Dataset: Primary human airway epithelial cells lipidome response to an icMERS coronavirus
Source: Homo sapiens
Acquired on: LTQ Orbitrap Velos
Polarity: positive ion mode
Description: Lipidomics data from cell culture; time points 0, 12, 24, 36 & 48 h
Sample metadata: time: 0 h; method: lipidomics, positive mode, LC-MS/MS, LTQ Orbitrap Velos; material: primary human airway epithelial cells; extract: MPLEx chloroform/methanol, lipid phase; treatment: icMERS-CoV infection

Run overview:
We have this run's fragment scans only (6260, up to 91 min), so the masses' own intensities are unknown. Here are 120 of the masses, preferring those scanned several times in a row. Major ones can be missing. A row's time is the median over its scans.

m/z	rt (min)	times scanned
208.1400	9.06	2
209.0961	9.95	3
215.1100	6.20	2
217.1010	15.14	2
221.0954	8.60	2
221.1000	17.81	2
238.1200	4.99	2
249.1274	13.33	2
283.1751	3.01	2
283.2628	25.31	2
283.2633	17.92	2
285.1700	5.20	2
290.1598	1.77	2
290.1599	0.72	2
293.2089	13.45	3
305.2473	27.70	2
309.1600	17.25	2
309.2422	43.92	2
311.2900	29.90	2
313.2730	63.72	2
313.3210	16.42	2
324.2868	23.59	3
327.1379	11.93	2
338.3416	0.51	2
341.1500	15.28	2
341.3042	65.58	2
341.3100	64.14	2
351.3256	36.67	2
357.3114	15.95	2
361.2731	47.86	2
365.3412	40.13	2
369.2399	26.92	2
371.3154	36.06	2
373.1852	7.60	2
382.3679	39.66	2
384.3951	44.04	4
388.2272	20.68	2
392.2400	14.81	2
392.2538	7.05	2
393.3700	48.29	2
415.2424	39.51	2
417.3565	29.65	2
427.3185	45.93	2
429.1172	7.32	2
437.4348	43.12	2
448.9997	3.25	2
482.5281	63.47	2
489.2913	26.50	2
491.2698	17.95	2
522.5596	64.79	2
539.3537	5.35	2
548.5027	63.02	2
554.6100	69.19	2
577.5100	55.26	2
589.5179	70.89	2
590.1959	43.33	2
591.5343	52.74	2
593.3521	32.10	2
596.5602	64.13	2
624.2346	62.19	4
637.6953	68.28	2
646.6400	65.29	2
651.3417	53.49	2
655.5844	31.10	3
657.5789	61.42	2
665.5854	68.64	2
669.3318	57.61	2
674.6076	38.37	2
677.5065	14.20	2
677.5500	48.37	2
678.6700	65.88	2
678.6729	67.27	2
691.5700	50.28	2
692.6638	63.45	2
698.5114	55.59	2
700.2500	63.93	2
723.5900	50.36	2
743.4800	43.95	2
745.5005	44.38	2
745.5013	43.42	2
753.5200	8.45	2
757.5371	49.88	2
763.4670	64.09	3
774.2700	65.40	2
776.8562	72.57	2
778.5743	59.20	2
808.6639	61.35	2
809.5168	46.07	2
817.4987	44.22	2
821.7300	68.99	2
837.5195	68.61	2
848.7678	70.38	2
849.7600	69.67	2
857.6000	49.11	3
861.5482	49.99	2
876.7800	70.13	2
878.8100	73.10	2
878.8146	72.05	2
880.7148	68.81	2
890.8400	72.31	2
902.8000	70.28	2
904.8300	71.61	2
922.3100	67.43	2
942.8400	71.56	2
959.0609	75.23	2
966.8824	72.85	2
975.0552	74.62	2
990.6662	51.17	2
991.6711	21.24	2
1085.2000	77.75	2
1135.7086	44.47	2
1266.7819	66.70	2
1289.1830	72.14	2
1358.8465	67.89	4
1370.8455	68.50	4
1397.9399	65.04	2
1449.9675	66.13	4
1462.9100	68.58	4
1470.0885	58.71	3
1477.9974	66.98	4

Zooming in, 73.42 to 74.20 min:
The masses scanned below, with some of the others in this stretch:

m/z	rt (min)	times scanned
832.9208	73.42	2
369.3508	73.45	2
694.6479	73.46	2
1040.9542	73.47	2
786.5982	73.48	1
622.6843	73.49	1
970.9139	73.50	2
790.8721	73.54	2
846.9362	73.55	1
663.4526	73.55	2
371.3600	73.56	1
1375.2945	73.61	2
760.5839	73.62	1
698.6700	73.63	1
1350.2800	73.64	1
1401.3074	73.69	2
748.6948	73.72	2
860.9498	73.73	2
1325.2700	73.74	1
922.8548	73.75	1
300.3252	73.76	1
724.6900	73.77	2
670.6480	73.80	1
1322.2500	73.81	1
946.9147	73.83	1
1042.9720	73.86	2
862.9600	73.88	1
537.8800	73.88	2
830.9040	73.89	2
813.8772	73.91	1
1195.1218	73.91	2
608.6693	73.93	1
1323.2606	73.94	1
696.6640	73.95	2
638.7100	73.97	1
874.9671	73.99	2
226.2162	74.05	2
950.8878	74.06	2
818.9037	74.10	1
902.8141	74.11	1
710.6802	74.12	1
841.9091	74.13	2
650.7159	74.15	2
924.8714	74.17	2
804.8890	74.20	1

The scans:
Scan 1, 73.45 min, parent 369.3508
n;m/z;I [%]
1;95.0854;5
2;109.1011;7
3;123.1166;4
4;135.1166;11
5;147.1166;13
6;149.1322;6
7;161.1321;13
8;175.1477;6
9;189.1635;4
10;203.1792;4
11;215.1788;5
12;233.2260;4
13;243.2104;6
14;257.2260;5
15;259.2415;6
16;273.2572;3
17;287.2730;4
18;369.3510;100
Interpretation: Assigned ions: 161.1321 C12H17+, 147.1166 C11H15+, 135.1166 C10H15+, 109.1011 C8H13+. Ion formula C27H45+; adduct and structure open. Likely class: Steroids and steroid derivatives.

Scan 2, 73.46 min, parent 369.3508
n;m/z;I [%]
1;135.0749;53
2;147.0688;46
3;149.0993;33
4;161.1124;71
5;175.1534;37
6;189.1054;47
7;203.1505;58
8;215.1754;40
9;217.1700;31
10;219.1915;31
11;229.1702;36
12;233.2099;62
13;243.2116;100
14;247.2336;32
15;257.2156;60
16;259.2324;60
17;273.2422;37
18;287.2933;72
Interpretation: Best ion formula, uncertain: C27H45+. Some main peaks are unassigned, so the spectrum may be mixed.

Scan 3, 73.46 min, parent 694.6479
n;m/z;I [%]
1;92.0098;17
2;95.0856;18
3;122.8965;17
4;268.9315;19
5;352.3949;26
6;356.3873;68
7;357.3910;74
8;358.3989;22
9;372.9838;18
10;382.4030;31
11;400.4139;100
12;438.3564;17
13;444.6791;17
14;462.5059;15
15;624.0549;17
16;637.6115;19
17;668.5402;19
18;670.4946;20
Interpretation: Fragments: 400.4139 C25H54NO2+, 382.4030 C25H52NO+, 356.3873 C23H50NO+. Best ion formula, uncertain: C47H84NO2+.

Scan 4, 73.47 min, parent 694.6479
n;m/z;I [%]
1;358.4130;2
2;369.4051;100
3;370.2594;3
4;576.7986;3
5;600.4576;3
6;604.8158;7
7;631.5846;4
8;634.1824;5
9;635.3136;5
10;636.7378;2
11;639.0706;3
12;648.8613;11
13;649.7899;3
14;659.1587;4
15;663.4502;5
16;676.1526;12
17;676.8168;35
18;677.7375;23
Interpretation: Best ion formula, uncertain: C47H84NO2+.

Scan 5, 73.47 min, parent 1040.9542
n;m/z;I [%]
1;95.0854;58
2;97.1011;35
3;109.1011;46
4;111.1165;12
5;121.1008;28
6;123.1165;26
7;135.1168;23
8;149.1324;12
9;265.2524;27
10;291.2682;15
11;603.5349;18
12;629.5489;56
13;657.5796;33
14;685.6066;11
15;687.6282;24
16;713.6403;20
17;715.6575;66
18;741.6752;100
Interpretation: Assigned ions: 741.6752 C49H89O4+, 715.6575 C47H87O4+, 629.5489 C41H73O4+, 109.1011 C8H13+, 97.1011 C7H13+, 95.0854 C7H11+. Likely formula C67H122O6 ([M+NH4]+, ion C67H126NO6+). Likely class: Glycerolipids.

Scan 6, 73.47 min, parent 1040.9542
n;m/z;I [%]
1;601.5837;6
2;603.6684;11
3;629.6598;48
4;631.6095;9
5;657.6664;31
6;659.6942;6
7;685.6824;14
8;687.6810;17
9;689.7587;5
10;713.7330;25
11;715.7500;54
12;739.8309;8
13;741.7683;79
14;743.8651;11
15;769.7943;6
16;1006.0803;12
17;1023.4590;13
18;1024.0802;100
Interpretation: Best ion formula, uncertain: C67H126NO6+. A better scan would help confirm this.

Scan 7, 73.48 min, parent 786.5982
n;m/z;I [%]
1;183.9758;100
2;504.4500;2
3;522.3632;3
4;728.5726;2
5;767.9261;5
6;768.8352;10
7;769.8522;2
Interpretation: Best ion formula, uncertain: C44H85NO8P+.

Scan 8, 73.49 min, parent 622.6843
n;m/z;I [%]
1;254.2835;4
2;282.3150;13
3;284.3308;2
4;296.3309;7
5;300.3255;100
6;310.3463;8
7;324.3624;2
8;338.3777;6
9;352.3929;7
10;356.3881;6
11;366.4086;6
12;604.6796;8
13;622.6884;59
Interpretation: Best ion formula, uncertain: C42H88NO+.

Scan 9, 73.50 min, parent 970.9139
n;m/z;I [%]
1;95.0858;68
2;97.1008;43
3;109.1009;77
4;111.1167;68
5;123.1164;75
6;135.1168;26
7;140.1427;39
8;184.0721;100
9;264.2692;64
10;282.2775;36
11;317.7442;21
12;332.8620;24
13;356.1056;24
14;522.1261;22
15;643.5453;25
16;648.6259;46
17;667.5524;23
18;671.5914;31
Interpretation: Fragments with one fitting formula: 123.1164 C9H15+, 111.1167 C8H15+, 109.1009 C8H13+, 97.1008 C7H13+, 95.0858 C7H11+.

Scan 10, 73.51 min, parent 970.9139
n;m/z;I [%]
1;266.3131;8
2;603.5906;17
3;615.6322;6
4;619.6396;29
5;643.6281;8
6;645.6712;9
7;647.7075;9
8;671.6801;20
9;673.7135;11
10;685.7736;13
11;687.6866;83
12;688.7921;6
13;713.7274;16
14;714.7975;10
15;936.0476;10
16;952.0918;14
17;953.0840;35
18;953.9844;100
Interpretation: Best ion formula, uncertain: C63H120NO5+.

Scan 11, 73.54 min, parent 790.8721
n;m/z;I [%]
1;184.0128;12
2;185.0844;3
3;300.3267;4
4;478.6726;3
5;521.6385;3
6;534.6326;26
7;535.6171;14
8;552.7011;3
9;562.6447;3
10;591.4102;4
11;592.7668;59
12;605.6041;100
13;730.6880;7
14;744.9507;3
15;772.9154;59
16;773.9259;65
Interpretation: Best ion formula, uncertain: C54H112NO+. A better scan would help confirm this.

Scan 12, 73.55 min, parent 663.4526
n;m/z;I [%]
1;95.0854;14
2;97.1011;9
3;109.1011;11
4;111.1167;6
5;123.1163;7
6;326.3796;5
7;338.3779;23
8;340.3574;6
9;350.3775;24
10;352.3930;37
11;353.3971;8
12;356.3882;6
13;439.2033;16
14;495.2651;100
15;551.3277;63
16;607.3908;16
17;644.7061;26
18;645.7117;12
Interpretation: Assigned product ions: 551.3277 C34H48O4P+, 495.2651 C30H40O4P+. Tentatively Tris(2,4-di-tert-butylphenyl)phosphate, CC(C)(C)c1ccc(OP(=O)(Oc2ccc(C(C)(C)C)cc2C(C)(C)C)Oc2ccc(C(C)(C)C)cc2C(C)(C)C)c(C(C)(C)C)c1 (C42H63O4P, [M+H]+).
Ranked candidates for C42H63O4P [M+H]+:
  Tris(2,4-di-tert-butylphenyl)phosphate, CC(C)(C)c1ccc(OP(=O)(Oc2ccc(C(C)(C)C)cc2C(C)(C)C)Oc2ccc(C(C)(C)C)cc2C(C)(C)C)c(C(C)(C)C)c1, p=0.60
  something else, p=0.40

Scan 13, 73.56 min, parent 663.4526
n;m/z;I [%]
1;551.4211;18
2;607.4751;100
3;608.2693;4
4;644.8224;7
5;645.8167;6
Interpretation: Ion formula C42H64O4P+; adduct and structure open. A better scan would help confirm this.

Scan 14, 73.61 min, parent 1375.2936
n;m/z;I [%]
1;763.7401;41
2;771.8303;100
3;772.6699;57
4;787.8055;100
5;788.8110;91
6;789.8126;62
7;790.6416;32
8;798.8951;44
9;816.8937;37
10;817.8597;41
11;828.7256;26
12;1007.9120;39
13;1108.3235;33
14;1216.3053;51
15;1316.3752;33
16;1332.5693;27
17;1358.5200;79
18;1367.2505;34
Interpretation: Best ion formula, uncertain: C94H168NO4+. This ion alone may not settle the call. Some main peaks are unassigned, so the spectrum may be mixed.

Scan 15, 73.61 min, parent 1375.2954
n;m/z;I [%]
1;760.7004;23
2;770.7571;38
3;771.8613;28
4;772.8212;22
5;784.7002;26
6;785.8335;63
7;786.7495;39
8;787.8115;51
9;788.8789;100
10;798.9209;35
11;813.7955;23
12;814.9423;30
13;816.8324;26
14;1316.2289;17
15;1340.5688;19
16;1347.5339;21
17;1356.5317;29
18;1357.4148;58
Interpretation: Best ion formula, uncertain: C94H168NO4+. This ion alone may not settle the call. Some main peaks are unassigned, so the spectrum may be mixed.

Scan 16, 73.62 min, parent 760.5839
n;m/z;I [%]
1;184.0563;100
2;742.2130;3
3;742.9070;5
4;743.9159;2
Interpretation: Best ion formula, uncertain: C42H83NO8P+. A better scan would help confirm this.

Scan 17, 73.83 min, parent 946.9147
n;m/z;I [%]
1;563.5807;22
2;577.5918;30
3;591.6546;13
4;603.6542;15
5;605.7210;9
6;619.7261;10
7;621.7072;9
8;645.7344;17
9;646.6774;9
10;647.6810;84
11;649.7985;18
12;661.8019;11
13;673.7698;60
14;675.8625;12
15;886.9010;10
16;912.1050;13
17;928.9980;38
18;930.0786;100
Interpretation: Best ion formula, uncertain: C61H120NO5+.

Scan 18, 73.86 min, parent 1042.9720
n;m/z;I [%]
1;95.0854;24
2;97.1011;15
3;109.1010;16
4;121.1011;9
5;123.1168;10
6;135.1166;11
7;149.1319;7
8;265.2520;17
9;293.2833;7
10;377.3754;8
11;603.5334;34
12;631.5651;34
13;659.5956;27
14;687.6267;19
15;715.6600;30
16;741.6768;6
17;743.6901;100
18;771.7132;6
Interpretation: Peaks explained: 743.6901 C49H91O4+, 715.6600 C47H87O4+, 659.5956 C43H79O4+, 631.5651 C41H75O4+, 603.5334 C39H71O4+, 95.0854 C7H11+. Best ion formula, uncertain: C67H128NO6+.

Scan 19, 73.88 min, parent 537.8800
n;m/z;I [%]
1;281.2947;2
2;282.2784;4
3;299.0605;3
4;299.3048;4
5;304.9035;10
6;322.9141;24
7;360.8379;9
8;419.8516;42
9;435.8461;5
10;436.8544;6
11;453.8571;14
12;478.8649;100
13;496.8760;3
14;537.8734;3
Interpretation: Reads as inorganic or metal-containing ion.

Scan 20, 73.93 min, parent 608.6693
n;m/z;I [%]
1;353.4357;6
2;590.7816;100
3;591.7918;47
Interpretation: Best ion formula, uncertain: C41H86NO+.

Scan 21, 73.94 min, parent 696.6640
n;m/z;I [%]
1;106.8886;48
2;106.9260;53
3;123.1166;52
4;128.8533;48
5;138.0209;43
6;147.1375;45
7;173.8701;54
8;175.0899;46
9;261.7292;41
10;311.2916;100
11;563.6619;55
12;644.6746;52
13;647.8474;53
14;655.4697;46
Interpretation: Assigned ions: 147.1375 C8H19O2+, 123.1166 C9H15+. Best ion formula, uncertain: C47H86NO2+.

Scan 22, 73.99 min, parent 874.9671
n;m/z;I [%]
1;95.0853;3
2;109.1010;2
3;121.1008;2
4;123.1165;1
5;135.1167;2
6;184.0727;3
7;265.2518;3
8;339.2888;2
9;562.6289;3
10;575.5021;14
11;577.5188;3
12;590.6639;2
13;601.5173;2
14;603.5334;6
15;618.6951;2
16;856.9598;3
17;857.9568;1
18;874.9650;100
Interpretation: Precursor loses H2O to 856.9598. Fragments with one fitting formula: 135.1167 C10H15+, 123.1165 C9H15+, 121.1008 C9H13+, 109.1010 C8H13+, 95.0853 C7H11+.

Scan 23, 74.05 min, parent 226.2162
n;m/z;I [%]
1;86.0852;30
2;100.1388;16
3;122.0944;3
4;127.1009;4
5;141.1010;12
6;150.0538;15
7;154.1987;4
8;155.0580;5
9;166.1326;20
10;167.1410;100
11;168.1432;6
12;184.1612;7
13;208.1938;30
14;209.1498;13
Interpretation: Best ion formula, uncertain: C14H28NO+. Some main peaks are unassigned, so the spectrum may be mixed.

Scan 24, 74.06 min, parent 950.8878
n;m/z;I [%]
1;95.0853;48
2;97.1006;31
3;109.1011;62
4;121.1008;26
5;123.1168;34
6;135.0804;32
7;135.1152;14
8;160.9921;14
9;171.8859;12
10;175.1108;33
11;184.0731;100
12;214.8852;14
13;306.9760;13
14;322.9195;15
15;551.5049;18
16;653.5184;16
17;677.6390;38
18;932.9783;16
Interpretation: Fragments with one fitting formula: 123.1168 C9H15+, 121.1008 C9H13+, 109.1011 C8H13+, 97.1006 C7H13+, 95.0853 C7H11+.

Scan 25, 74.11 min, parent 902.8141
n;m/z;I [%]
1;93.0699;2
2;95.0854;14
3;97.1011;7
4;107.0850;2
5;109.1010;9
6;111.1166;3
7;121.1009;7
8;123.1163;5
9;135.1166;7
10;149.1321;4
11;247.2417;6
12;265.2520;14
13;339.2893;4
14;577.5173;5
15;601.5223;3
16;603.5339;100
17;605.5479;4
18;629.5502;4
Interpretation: Peaks explained: 603.5339 C39H71O4+, 265.2520 C18H33O+, 95.0854 C7H11+. [M+NH4]+ of TG 54:3, C57H104O6 (rule-based lipid annotation).

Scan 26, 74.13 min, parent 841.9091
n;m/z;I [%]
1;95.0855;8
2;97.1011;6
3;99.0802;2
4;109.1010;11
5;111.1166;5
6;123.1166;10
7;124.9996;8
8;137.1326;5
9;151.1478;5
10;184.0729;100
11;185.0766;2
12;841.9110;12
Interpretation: Fragments with one fitting formula: 151.1478 C11H19+, 123.1166 C9H15+, 109.1010 C8H13+, 97.1011 C7H13+, 95.0855 C7H11+.

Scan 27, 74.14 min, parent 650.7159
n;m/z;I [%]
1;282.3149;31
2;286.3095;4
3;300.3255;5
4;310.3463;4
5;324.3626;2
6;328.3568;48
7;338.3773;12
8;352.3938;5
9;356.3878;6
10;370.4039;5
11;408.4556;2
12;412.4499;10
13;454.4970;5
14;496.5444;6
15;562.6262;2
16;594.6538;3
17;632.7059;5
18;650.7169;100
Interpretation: Fragments: 412.4499 C27H58NO+, 338.3773 C23H48N+, 328.3568 C21H46NO+, 282.3149 C19H40N+. Best ion formula, uncertain: C44H92NO+.

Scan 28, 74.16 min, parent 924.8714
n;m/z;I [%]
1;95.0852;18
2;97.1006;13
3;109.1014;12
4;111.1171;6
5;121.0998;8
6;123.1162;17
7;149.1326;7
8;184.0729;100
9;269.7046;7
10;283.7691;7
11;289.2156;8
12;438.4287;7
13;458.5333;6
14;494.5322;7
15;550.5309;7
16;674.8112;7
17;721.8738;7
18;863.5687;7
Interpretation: Fragments with one fitting formula: 149.1326 C11H17+, 123.1162 C9H15+, 109.1014 C8H13+, 97.1006 C7H13+, 95.0852 C7H11+.

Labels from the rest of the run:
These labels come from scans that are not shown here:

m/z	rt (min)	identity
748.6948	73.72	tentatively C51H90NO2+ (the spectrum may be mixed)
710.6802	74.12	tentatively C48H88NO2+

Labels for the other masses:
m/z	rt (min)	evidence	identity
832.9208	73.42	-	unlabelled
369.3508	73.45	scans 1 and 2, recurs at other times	C27H45+ (perhaps background, or a peak's tail)
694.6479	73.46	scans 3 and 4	tentatively C47H84NO2+
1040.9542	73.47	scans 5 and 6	probably C67H122O6 [M+NH4]+
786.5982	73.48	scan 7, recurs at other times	tentatively C44H85NO8P+ (perhaps background, or a peak's tail)
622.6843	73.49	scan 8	tentatively C42H88NO+
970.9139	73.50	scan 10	tentatively C63H120NO5+
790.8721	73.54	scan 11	tentatively C54H112NO+
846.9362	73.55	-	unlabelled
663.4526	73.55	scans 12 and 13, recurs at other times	tentatively Tris(2,4-di-tert-butylphenyl)phosphate, C42H63O4P [M+H]+, usually a lab contaminant (perhaps background, or a peak's tail)
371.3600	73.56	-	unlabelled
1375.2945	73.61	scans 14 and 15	tentatively C94H168NO4+ (the spectrum may be mixed)
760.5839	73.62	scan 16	tentatively C42H83NO8P+
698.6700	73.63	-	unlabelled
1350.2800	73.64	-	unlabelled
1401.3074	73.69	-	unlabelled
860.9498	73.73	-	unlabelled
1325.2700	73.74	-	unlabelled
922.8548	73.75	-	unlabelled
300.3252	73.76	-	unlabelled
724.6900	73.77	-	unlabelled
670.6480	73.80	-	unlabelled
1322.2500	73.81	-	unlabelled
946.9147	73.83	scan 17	tentatively C61H120NO5+
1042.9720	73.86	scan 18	tentatively C67H128NO6+
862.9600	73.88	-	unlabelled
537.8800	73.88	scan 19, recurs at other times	probably an inorganic or metal-containing ion (perhaps background, or a peak's tail)
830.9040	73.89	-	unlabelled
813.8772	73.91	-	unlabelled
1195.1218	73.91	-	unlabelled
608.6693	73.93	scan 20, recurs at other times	tentatively C41H86NO+ (perhaps background, or a peak's tail)
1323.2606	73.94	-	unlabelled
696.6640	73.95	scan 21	tentatively C47H86NO2+
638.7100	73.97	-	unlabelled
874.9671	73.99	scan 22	unlabelled
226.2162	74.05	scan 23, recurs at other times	tentatively C14H28NO+ (the spectrum may be mixed) (perhaps background, or a peak's tail)
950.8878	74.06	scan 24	unlabelled
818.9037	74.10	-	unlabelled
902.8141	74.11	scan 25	TG 54:3, C57H104O6 [M+NH4]+
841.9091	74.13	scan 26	unlabelled
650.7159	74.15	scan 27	tentatively C44H92NO+
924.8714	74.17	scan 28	unlabelled
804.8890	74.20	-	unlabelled